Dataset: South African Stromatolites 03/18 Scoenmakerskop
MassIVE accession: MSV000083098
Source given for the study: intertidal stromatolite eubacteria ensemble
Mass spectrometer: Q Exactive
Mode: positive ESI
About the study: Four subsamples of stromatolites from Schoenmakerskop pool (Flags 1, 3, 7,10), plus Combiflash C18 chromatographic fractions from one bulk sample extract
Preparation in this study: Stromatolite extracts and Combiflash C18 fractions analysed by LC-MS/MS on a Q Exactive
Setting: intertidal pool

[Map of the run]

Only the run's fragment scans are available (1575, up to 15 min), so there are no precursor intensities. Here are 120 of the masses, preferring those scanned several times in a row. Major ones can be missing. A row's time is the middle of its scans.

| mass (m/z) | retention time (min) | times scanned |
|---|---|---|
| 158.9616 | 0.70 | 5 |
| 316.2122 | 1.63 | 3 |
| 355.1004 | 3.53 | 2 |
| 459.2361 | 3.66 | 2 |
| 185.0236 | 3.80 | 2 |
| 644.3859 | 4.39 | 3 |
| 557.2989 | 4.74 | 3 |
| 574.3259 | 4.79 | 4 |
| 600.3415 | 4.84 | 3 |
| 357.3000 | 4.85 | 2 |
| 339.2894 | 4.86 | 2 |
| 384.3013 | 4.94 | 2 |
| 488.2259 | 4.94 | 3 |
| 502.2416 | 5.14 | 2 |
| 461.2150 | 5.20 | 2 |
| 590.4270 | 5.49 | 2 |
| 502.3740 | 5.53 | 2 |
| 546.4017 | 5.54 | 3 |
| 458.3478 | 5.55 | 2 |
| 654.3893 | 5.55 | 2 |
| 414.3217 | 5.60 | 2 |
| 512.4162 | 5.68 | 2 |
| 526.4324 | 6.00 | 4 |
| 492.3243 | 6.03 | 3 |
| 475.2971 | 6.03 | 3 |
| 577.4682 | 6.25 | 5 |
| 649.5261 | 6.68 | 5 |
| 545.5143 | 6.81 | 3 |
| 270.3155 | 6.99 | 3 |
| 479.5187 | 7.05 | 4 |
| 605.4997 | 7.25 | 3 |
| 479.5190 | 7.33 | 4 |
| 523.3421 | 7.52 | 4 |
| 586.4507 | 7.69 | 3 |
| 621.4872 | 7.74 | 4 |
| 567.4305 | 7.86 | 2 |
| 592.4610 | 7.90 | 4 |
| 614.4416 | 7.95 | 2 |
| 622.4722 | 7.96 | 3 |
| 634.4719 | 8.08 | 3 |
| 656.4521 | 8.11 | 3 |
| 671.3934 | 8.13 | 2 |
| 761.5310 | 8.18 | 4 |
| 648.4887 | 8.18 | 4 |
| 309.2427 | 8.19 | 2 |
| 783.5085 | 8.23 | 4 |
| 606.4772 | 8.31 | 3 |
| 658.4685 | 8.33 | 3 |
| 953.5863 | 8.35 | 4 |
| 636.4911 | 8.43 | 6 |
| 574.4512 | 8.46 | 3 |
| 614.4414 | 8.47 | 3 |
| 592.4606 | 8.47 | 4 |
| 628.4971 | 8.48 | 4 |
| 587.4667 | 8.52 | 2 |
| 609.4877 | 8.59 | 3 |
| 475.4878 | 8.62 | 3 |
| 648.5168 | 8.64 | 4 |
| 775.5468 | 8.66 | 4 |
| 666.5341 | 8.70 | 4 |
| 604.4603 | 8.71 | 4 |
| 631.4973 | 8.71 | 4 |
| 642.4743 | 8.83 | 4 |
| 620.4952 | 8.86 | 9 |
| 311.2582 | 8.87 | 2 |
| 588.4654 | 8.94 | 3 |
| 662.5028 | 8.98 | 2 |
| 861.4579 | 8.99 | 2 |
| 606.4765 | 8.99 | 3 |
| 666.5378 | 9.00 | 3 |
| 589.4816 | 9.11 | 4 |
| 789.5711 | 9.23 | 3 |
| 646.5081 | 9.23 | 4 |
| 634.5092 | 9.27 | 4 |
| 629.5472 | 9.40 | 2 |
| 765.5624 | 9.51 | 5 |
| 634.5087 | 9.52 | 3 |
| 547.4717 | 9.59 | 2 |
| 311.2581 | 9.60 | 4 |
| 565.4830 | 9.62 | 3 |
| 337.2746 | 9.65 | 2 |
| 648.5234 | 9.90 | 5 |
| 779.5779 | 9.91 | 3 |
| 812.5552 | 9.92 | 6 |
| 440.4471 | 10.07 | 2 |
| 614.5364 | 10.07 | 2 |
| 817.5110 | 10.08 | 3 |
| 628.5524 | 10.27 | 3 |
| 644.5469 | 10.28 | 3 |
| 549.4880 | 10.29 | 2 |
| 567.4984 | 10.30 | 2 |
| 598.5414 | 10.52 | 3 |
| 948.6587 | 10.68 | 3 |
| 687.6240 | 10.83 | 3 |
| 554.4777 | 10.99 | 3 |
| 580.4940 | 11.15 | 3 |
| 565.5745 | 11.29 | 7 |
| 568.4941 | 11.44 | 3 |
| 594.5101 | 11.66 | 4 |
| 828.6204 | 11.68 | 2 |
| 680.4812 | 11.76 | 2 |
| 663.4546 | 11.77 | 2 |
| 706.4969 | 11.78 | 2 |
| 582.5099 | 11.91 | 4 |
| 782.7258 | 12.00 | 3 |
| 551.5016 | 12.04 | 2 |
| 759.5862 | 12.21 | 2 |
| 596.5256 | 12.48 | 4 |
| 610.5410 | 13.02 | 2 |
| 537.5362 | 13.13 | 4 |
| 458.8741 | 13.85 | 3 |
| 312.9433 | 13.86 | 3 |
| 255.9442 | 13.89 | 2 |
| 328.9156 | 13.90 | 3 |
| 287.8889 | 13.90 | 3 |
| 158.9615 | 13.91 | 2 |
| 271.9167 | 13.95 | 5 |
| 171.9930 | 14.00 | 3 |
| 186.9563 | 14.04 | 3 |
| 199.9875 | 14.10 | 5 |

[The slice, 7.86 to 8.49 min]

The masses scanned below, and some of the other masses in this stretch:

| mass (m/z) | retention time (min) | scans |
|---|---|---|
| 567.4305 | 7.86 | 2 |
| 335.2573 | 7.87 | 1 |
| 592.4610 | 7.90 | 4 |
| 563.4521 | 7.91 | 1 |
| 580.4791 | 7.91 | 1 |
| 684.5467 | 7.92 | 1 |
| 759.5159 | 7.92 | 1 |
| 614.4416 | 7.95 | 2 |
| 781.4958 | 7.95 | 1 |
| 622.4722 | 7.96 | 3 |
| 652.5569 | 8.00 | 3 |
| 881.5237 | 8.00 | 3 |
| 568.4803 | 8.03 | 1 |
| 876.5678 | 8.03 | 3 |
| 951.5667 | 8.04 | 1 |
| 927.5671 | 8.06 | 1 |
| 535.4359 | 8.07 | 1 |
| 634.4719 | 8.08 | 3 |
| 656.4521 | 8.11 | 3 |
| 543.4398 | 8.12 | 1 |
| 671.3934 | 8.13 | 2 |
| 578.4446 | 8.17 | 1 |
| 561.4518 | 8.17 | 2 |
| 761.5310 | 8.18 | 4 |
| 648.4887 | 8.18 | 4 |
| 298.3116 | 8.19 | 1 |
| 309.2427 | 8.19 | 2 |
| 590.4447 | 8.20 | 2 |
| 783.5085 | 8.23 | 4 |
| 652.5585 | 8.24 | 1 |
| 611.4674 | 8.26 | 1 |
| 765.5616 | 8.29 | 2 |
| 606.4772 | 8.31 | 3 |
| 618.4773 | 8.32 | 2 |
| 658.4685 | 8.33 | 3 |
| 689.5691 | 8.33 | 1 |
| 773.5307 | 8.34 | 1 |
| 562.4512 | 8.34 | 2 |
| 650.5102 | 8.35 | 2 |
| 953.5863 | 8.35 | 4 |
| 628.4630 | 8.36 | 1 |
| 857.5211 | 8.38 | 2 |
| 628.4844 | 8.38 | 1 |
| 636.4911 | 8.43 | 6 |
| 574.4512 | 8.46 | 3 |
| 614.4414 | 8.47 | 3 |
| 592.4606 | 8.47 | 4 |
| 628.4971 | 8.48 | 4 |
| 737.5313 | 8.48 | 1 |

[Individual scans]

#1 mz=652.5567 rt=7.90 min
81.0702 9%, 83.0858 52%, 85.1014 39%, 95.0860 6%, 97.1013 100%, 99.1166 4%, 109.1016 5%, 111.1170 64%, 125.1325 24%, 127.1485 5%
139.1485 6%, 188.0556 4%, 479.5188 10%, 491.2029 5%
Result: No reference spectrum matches. Candidate ion formulas, none certain: C45H70N3+, score 0.35. Small ions: 139.1485 C10H19+, 125.1325 C9H17+, 111.1170 C8H15+, 109.1016 C8H13+, 97.1013 C7H13+, 95.0860 C7H11+, 85.1014 C6H13+, 83.0858 C6H11+, 81.0702 C6H9+.

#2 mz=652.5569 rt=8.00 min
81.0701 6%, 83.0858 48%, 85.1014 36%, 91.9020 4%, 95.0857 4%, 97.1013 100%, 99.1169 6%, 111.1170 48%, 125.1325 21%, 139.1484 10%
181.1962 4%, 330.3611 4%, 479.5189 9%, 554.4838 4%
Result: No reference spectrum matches. Candidate ion formulas, none certain: C45H70N3+, score 0.09. Small ions: 139.1484 C10H19+, 125.1325 C9H17+, 111.1170 C8H15+, 99.1169 C7H15+, 97.1013 C7H13+, 85.1014 C6H13+, 83.0858 C6H11+, 81.0701 C6H9+.

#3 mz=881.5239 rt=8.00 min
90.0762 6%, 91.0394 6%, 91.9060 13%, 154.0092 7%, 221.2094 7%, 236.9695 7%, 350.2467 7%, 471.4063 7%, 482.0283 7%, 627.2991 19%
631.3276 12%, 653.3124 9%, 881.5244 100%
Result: Ion formula probably C45H78NaO15+. A better scan would help confirm this.

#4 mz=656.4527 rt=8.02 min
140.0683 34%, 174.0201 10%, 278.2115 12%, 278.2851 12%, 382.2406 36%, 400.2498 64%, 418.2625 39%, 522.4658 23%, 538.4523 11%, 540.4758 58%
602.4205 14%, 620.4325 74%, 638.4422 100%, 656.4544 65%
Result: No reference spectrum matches. Formula: undetermined. Losses from the precursor: H2O to 638.4422, 2 H2O to 620.4325, 3 H2O to 602.4205.

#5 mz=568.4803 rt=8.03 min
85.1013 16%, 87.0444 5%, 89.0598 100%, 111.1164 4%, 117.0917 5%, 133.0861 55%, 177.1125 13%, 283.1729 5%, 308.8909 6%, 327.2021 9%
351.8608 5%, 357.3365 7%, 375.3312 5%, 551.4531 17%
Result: Tentatively CCCCCCCCCCCCCCCCOCCOCCOCCOCCOCCOCCOCCO or a related isomer (C30H62O8, [M+NH4]+).
Peaks:
- 85.1013 C6H13+
- 87.0444 C4H7O2+
- 111.1164 C8H15+
- 117.0917 C6H13O2+
- 327.2021 C14H31O8+
- 551.4531 C30H63O8+ (loss of NH3)

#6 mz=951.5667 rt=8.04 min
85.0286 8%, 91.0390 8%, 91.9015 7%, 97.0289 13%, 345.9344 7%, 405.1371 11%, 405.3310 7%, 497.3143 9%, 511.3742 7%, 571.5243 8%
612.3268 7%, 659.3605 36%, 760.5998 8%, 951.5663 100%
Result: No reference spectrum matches. Formula: undetermined. Small ions: 97.0289 C5H5O2+, 91.0390 C3H7O3+, 85.0286 C4H5O2+.

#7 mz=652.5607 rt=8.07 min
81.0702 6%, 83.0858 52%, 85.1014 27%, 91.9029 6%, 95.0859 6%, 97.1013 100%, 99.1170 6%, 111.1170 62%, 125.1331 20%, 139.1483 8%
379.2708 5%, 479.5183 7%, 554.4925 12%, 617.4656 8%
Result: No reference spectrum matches. Formula: undetermined. Small ions: 139.1483 C10H19+, 125.1331 C9H17+, 111.1170 C8H15+, 99.1170 C7H15+, 97.1013 C7H13+, 95.0859 C7H11+, 85.1014 C6H13+, 83.0858 C6H11+, 81.0702 C6H9+.

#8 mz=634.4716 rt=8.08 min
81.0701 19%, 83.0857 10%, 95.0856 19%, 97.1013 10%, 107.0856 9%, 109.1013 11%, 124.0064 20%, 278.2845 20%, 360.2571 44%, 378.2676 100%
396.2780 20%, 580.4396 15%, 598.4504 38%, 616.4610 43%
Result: C34H68NO7S+ fits the precursor's mass; [M+H]+ of C34H67NO7S. Structure not assigned.
Peaks:
- 81.0701 C6H9+
- 83.0857 C6H11+
- 95.0856 C7H11+
- 97.1013 C7H13+
- 107.0856 C8H11+
- 109.1013 C8H13+
- 124.0064 C2H6NO3S+
- 278.2845 C19H36N+
- 360.2571 C19H38NO3S+
- 378.2676 C19H40NO4S+
- 396.2780 C19H42NO5S+
- 580.4396 C34H62NO4S+ (loss of 3 H2O)
- 598.4504 C34H64NO5S+ (loss of 2 H2O)
- 616.4610 C34H66NO6S+ (loss of H2O)

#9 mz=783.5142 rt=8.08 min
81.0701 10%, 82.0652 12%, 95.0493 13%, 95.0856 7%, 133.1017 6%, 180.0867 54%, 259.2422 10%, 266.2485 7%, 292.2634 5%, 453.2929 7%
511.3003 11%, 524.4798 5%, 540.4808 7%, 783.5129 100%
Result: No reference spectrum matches. Formula: undetermined. Small ions: 133.1017 C10H13+, 95.0856 C7H11+, 95.0493 C6H7O+, 82.0652 C5H8N+, 81.0701 C6H9+.

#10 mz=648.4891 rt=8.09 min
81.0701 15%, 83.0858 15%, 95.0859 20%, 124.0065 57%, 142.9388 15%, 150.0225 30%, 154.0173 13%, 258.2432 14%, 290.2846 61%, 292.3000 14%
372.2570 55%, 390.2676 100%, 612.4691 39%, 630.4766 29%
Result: Ion C35H70NO7S+, likely [M+H]+ of C35H69NO7S; structure open.
Peaks:
- 81.0701 C6H9+
- 83.0858 C6H11+
- 95.0859 C7H11+
- 124.0065 C2H6NO3S+
- 150.0225 C4H8NO3S+
- 154.0173 C3H8NO4S+
- 258.2432 C15H32NO2+
- 290.2846 C20H36N+
- 292.3000 C20H38N+
- 372.2570 C20H38NO3S+
- 390.2676 C20H40NO4S+
- 630.4766 C35H68NO6S+ (loss of H2O)

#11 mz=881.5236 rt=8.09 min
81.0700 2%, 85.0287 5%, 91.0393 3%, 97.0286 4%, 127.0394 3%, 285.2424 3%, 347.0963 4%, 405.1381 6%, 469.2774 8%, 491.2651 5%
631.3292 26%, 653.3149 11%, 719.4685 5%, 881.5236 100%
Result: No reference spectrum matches. Formula: undetermined. Losses from the precursor: C6H10O5 to 719.4685. Small ions: 127.0394 C6H7O3+, 97.0286 C5H5O2+, 91.0393 C3H7O3+, 85.0287 C4H5O2+, 81.0700 C6H9+.

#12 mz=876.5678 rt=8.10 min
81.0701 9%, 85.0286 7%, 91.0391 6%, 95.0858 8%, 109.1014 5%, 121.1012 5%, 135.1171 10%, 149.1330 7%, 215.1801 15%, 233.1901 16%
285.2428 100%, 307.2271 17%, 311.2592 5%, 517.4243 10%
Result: Level 3: DGDG 14:0_16:3 | C45H78O15 | [M+NH4]+. Double-bond positions are not determined.
Peaks:
- 81.0701 C6H9+
- 85.0286 C4H5O2+
- 91.0391 C3H7O3+
- 95.0858 C7H11+
- 109.1014 C8H13+
- 135.1171 C10H15+
- 149.1330 C11H17+
- 215.1801 C16H23+
- 233.1901 C16H25O+
- 285.2428 C17H33O3+
- 307.2271 C19H31O3+
- 311.2592 C19H35O3+
- 517.4243 C33H57O4+

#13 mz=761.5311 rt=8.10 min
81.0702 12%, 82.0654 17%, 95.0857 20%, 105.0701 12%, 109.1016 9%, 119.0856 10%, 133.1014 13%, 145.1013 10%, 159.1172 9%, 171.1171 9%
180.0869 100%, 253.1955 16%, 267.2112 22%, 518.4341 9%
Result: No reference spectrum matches. Formula: undetermined. Small ions: 171.1171 C13H15+, 159.1172 C12H15+, 145.1013 C11H13+, 133.1014 C10H13+, 119.0856 C9H11+, 109.1016 C8H13+, 105.0701 C8H9+, 95.0857 C7H11+, 82.0654 C5H8N+, 81.0702 C6H9+.

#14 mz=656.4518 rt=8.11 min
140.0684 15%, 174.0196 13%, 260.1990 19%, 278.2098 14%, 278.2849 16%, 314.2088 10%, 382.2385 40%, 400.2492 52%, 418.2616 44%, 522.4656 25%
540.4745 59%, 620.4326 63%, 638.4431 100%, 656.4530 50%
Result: Elutes with scan 8, and the two masses fit one molecule, C34H67NO7S, as [M+H]+ there and [M+Na]+ here. Going by this scan only: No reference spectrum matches. Candidate ion formulas, none certain: C34H67NNaO7S+, score 0.40. Losses from the precursor: H2O to 638.4431, 2 H2O to 620.4326.

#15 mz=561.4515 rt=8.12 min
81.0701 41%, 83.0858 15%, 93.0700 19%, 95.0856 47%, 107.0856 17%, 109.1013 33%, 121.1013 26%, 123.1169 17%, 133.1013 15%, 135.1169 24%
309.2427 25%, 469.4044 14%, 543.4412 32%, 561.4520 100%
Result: Composition C35H61O5+; not identified further.
Peaks:
- 81.0701 C6H9+
- 83.0858 C6H11+
- 93.0700 C7H9+
- 95.0856 C7H11+
- 107.0856 C8H11+
- 109.1013 C8H13+
- 133.1013 C10H13+
- 135.1169 C10H15+
- 309.2427 C19H33O3+
- 469.4044 C32H53O2+ (loss of C3H8O3)
- 543.4412 C35H59O4+ (loss of H2O)
- 561.4520 C35H61O5+ (precursor)

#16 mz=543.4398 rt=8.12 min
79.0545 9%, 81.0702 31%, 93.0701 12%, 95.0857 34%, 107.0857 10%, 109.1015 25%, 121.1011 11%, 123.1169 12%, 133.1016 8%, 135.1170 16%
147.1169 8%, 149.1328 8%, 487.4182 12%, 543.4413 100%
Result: Ion C35H59O4+, likely [M+H-H2O]+ of C35H60O5; structure open. Likely class: Glycerolipids.
Peaks:
- 79.0545 C6H7+
- 81.0702 C6H9+
- 93.0701 C7H9+
- 95.0857 C7H11+
- 107.0857 C8H11+
- 109.1015 C8H13+
- 133.1016 C10H13+
- 135.1170 C10H15+
- 147.1169 C11H15+
- 149.1328 C11H17+
- 543.4413 C35H59O4+ (precursor)

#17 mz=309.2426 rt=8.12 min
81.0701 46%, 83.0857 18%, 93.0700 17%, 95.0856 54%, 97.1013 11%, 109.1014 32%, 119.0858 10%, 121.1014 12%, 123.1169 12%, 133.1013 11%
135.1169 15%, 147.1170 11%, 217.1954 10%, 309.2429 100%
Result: Composition C19H33O3+; not identified further.
Peaks:
- 81.0701 C6H9+
- 83.0857 C6H11+
- 93.0700 C7H9+
- 95.0856 C7H11+
- 97.1013 C7H13+
- 109.1014 C8H13+
- 119.0858 C9H11+
- 133.1013 C10H13+
- 135.1169 C10H15+
- 147.1170 C11H15+
- 217.1954 C16H25+ (loss of C3H8O3)
- 309.2429 C19H33O3+ (precursor)

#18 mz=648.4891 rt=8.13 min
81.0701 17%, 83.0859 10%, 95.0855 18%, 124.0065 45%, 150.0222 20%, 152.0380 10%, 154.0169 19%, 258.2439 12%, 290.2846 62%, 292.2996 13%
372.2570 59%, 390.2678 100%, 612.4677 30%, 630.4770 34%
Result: Ion C35H70NO7S+, likely [M+H]+ of C35H69NO7S; structure open.
Peaks:
- 81.0701 C6H9+
- 83.0859 C6H11+
- 95.0855 C7H11+
- 124.0065 C2H6NO3S+
- 150.0222 C4H8NO3S+
- 152.0380 C4H10NO3S+
- 154.0169 C3H8NO4S+
- 258.2439 C15H32NO2+
- 290.2846 C20H36N+
- 292.2996 C20H38N+
- 372.2570 C20H38NO3S+
- 390.2678 C20H40NO4S+
- 612.4677 C35H66NO5S+ (loss of 2 H2O)
- 630.4770 C35H68NO6S+ (loss of H2O)

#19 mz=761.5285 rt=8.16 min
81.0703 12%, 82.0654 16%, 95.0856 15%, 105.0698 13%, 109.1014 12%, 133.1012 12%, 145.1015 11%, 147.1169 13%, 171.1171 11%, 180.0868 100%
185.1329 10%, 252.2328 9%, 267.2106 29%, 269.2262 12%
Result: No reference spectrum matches. Formula: undetermined. Small ions: 171.1171 C13H15+, 147.1169 C11H15+, 145.1015 C11H13+, 133.1012 C10H13+, 109.1014 C8H13+, 105.0698 C8H9+, 95.0856 C7H11+, 82.0654 C5H8N+, 81.0703 C6H9+.

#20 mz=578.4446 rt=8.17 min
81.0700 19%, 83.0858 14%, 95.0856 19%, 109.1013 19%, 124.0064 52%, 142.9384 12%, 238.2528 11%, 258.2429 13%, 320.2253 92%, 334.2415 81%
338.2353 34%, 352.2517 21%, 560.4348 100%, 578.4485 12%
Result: Ion C31H64NO6S+, likely [M+H]+ of C31H63NO6S; structure open. Likely class: Fatty Acyls.
Peaks:
- 81.0700 C6H9+
- 83.0858 C6H11+
- 95.0856 C7H11+
- 109.1013 C8H13+
- 124.0064 C2H6NO3S+
- 238.2528 C16H32N+
- 258.2429 C15H32NO2+
- 320.2253 C16H34NO3S+
- 334.2415 C17H36NO3S+
- 338.2353 C16H36NO4S+
- 352.2517 C17H38NO4S+
- 560.4348 C31H62NO5S+ (loss of H2O)
- 578.4485 C31H64NO6S+ (precursor)
Possible structures for C31H63NO6S [M+H]+ (probability):
- CCCCCCCCCCCCCC(O)C(=O)NC(CS(=O)(=O)O)C(O)CCCCCCCCCCCCC 0.12
- CC(C)CCCCCCCCCCC(O)C(=O)NC(CS(=O)(=O)O)C(O)CCCCCCCCCCC(C)C (in silico) 0.08
- other 0.80

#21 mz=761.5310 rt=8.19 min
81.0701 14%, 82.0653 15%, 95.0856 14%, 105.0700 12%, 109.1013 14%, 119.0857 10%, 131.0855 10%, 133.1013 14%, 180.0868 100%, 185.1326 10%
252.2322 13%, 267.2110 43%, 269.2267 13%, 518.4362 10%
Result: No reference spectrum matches. Formula: undetermined. Small ions: 133.1013 C10H13+, 131.0855 C10H11+, 119.0857 C9H11+, 109.1013 C8H13+, 105.0700 C8H9+, 95.0856 C7H11+, 82.0653 C5H8N+, 81.0701 C6H9+.

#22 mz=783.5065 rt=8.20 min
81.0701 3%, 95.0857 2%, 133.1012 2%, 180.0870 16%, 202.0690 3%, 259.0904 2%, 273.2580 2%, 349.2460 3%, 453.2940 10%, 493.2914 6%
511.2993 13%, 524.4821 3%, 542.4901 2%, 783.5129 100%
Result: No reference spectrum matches. Formula: undetermined. Small ions: 133.1012 C10H13+, 95.0857 C7H11+, 81.0701 C6H9+.

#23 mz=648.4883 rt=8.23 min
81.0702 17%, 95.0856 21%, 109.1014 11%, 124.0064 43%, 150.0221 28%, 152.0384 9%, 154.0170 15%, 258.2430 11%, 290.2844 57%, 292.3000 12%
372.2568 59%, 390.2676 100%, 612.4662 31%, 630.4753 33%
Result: Ion C35H70NO7S+, likely [M+H]+ of C35H69NO7S; structure open.
Peaks:
- 81.0702 C6H9+
- 95.0856 C7H11+
- 109.1014 C8H13+
- 124.0064 C2H6NO3S+
- 150.0221 C4H8NO3S+
- 152.0384 C4H10NO3S+
- 154.0170 C3H8NO4S+
- 258.2430 C15H32NO2+
- 290.2844 C20H36N+
- 292.3000 C20H38N+
- 372.2568 C20H38NO3S+
- 390.2676 C20H40NO4S+
- 612.4662 C35H66NO5S+ (loss of 2 H2O)
- 630.4753 C35H68NO6S+ (loss of H2O)

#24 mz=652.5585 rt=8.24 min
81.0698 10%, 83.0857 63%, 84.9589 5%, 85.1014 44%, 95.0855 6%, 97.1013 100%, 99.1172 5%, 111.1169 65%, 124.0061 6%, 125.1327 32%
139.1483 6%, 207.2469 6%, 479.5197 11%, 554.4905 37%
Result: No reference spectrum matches. Formula: undetermined. Small ions: 139.1483 C10H19+, 125.1327 C9H17+, 111.1169 C8H15+, 99.1172 C7H15+, 97.1013 C7H13+, 95.0855 C7H11+, 85.1014 C6H13+, 83.0857 C6H11+, 81.0698 C6H9+.

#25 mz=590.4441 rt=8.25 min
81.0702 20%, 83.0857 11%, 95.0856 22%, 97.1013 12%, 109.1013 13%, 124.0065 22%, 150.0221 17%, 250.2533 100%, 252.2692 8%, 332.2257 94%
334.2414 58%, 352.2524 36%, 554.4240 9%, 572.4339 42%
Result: Ion C32H64NO6S+, likely [M+H]+ of C32H63NO6S; structure open. Likely class: Fatty Acyls.
Peaks:
- 81.0702 C6H9+
- 83.0857 C6H11+
- 95.0856 C7H11+
- 97.1013 C7H13+
- 109.1013 C8H13+
- 124.0065 C2H6NO3S+
- 150.0221 C4H8NO3S+
- 250.2533 C17H32N+
- 252.2692 C17H34N+
- 332.2257 C17H34NO3S+
- 334.2414 C17H36NO3S+
- 352.2524 C17H38NO4S+
- 554.4240 C32H60NO4S+ (loss of 2 H2O)
- 572.4339 C32H62NO5S+ (loss of H2O)
Possible structures for C32H63NO6S [M+H]+ (probability):
- CC(C)CCCCCCCCCCCC(O)C(CS(=O)(=O)O)NC(=O)C(=O)CCCCCCCCCCC(C)C 0.19
- CCCCCC=CCCCCCCC(O)C(=O)NC(CS(=O)(=O)O)C(O)CCCCCCCCCCCCCC 0.09
- other 0.72

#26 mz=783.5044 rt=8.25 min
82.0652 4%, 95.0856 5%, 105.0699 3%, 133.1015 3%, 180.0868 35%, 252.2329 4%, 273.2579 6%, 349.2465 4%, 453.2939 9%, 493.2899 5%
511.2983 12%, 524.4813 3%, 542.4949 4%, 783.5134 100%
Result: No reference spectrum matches. Formula: undetermined. Small ions: 133.1015 C10H13+, 105.0699 C8H9+, 95.0856 C7H11+, 82.0652 C5H8N+.

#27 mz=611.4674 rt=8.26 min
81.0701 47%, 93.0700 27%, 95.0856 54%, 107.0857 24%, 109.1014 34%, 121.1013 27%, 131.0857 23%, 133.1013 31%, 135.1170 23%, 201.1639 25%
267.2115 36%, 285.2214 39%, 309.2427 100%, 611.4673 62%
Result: Composition C39H63O5+; not identified further. Likely class: Glycerolipids.
Peaks:
- 81.0701 C6H9+
- 93.0700 C7H9+
- 95.0856 C7H11+
- 107.0857 C8H11+
- 109.1014 C8H13+
- 131.0857 C10H11+
- 133.1013 C10H13+
- 135.1170 C10H15+
- 201.1639 C15H21+
- 267.2115 C20H27+
- 285.2214 C20H29O+
- 309.2427 C19H33O3+
- 611.4673 C39H63O5+ (precursor)

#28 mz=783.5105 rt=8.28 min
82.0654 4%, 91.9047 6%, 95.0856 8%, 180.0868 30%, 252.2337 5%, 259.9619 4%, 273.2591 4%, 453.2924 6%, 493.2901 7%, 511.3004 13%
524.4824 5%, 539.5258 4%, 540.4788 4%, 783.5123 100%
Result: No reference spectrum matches. Formula: undetermined. Small ions: 95.0856 C7H11+, 82.0654 C5H8N+.

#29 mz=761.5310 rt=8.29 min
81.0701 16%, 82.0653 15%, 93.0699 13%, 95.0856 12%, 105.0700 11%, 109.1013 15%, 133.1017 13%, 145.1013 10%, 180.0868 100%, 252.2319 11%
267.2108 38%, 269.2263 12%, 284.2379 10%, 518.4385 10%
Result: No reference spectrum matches. Formula: undetermined. Small ions: 145.1013 C11H13+, 133.1017 C10H13+, 109.1013 C8H13+, 105.0700 C8H9+, 95.0856 C7H11+, 93.0699 C7H9+, 82.0653 C5H8N+, 81.0701 C6H9+.

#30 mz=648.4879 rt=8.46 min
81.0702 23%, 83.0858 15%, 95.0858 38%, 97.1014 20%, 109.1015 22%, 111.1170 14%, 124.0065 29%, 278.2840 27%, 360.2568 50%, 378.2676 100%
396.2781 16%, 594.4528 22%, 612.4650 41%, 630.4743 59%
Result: Ion formula probably C35H70NO7S+.
Peaks:
- 81.0702 C6H9+
- 83.0858 C6H11+
- 95.0858 C7H11+
- 97.1014 C7H13+
- 109.1015 C8H13+
- 111.1170 C8H15+
- 124.0065 C2H6NO3S+
- 278.2840 C19H36N+
- 360.2568 C19H38NO3S+
- 378.2676 C19H40NO4S+
- 396.2781 C19H42NO5S+
- 612.4650 C35H66NO5S+ (loss of 2 H2O)

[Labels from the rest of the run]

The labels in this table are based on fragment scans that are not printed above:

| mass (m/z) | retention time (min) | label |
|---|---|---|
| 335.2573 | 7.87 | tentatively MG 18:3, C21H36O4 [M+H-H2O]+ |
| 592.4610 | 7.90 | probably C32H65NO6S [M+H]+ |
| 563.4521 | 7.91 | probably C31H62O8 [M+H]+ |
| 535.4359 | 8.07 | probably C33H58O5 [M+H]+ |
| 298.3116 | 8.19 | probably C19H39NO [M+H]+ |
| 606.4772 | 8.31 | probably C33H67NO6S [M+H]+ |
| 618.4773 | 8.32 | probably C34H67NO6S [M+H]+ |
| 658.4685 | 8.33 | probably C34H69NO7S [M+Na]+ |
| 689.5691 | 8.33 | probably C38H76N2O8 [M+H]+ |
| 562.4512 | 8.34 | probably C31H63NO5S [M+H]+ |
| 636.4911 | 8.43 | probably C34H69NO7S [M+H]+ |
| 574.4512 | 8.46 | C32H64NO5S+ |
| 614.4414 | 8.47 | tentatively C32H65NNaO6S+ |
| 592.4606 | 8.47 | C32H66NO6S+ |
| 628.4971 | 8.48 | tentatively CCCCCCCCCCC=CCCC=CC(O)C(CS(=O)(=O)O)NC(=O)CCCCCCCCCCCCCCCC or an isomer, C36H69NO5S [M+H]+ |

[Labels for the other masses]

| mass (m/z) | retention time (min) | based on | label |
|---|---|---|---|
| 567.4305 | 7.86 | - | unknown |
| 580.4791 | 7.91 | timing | probably [M+NH4]+ of the molecule that gives 563.4521 (C31H62O8) |
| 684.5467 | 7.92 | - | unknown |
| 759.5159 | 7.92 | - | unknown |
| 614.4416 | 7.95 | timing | probably [M+Na]+ of the molecule that gives 592.4610 (C32H65NO6S) |
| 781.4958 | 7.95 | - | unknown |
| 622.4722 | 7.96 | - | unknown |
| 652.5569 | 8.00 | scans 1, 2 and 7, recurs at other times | unknown (perhaps background, or a peak's tail) |
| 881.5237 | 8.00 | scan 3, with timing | probably [M+Na]+ of the molecule that gives 876.5678 (DGDG 14:0_16:3) |
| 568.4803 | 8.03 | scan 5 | tentatively CCCCCCCCCCCCCCCCOCCOCCOCCOCCOCCOCCOCCO or an isomer, C30H62O8 [M+NH4]+, usually a lab contaminant |
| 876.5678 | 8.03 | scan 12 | DGDG 14:0_16:3, C45H78O15 [M+NH4]+ |
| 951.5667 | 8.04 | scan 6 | unknown |
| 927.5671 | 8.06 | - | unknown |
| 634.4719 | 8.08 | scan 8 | probably C34H67NO7S [M+H]+ |
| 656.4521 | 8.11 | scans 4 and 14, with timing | probably [M+Na]+ of the molecule that gives 634.4719 (C34H67NO7S) |
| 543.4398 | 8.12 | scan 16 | probably C35H60O5 [M+H-H2O]+ |
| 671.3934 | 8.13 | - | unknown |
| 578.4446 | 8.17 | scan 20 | probably C31H63NO6S [M+H]+ |
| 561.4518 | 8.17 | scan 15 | C35H61O5+ |
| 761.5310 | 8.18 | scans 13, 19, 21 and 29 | unknown |
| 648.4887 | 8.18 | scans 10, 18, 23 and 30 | probably C35H69NO7S [M+H]+ |
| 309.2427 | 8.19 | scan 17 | C19H33O3+ |
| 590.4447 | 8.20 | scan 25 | probably C32H63NO6S [M+H]+ |
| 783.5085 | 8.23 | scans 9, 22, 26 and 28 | unknown |
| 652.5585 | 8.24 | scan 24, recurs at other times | unknown (perhaps background, or a peak's tail) |
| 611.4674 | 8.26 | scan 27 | C39H63O5+ |
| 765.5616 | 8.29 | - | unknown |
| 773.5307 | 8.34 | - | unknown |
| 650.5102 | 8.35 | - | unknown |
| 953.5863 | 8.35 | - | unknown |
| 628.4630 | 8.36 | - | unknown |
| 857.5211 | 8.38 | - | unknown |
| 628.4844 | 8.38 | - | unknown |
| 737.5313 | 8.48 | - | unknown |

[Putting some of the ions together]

- At 7.90 min, 2 masses probably come from one molecule, C32H65NO6S: 592.4610 [M+H]+ and 614.4416 [M+Na]+.
- At 7.91 min, 2 masses probably come from one molecule, C31H62O8: 563.4521 [M+H]+ and 580.4791 [M+NH4]+.
- At 8.03 min, 2 masses probably come from one molecule, DGDG 14:0_16:3 (C45H78O15): 876.5678 [M+NH4]+ and 881.5237 [M+Na]+.
- At 8.08 min, 2 masses probably come from one molecule, C34H67NO7S: 634.4719 [M+H]+ and 656.4521 [M+Na]+.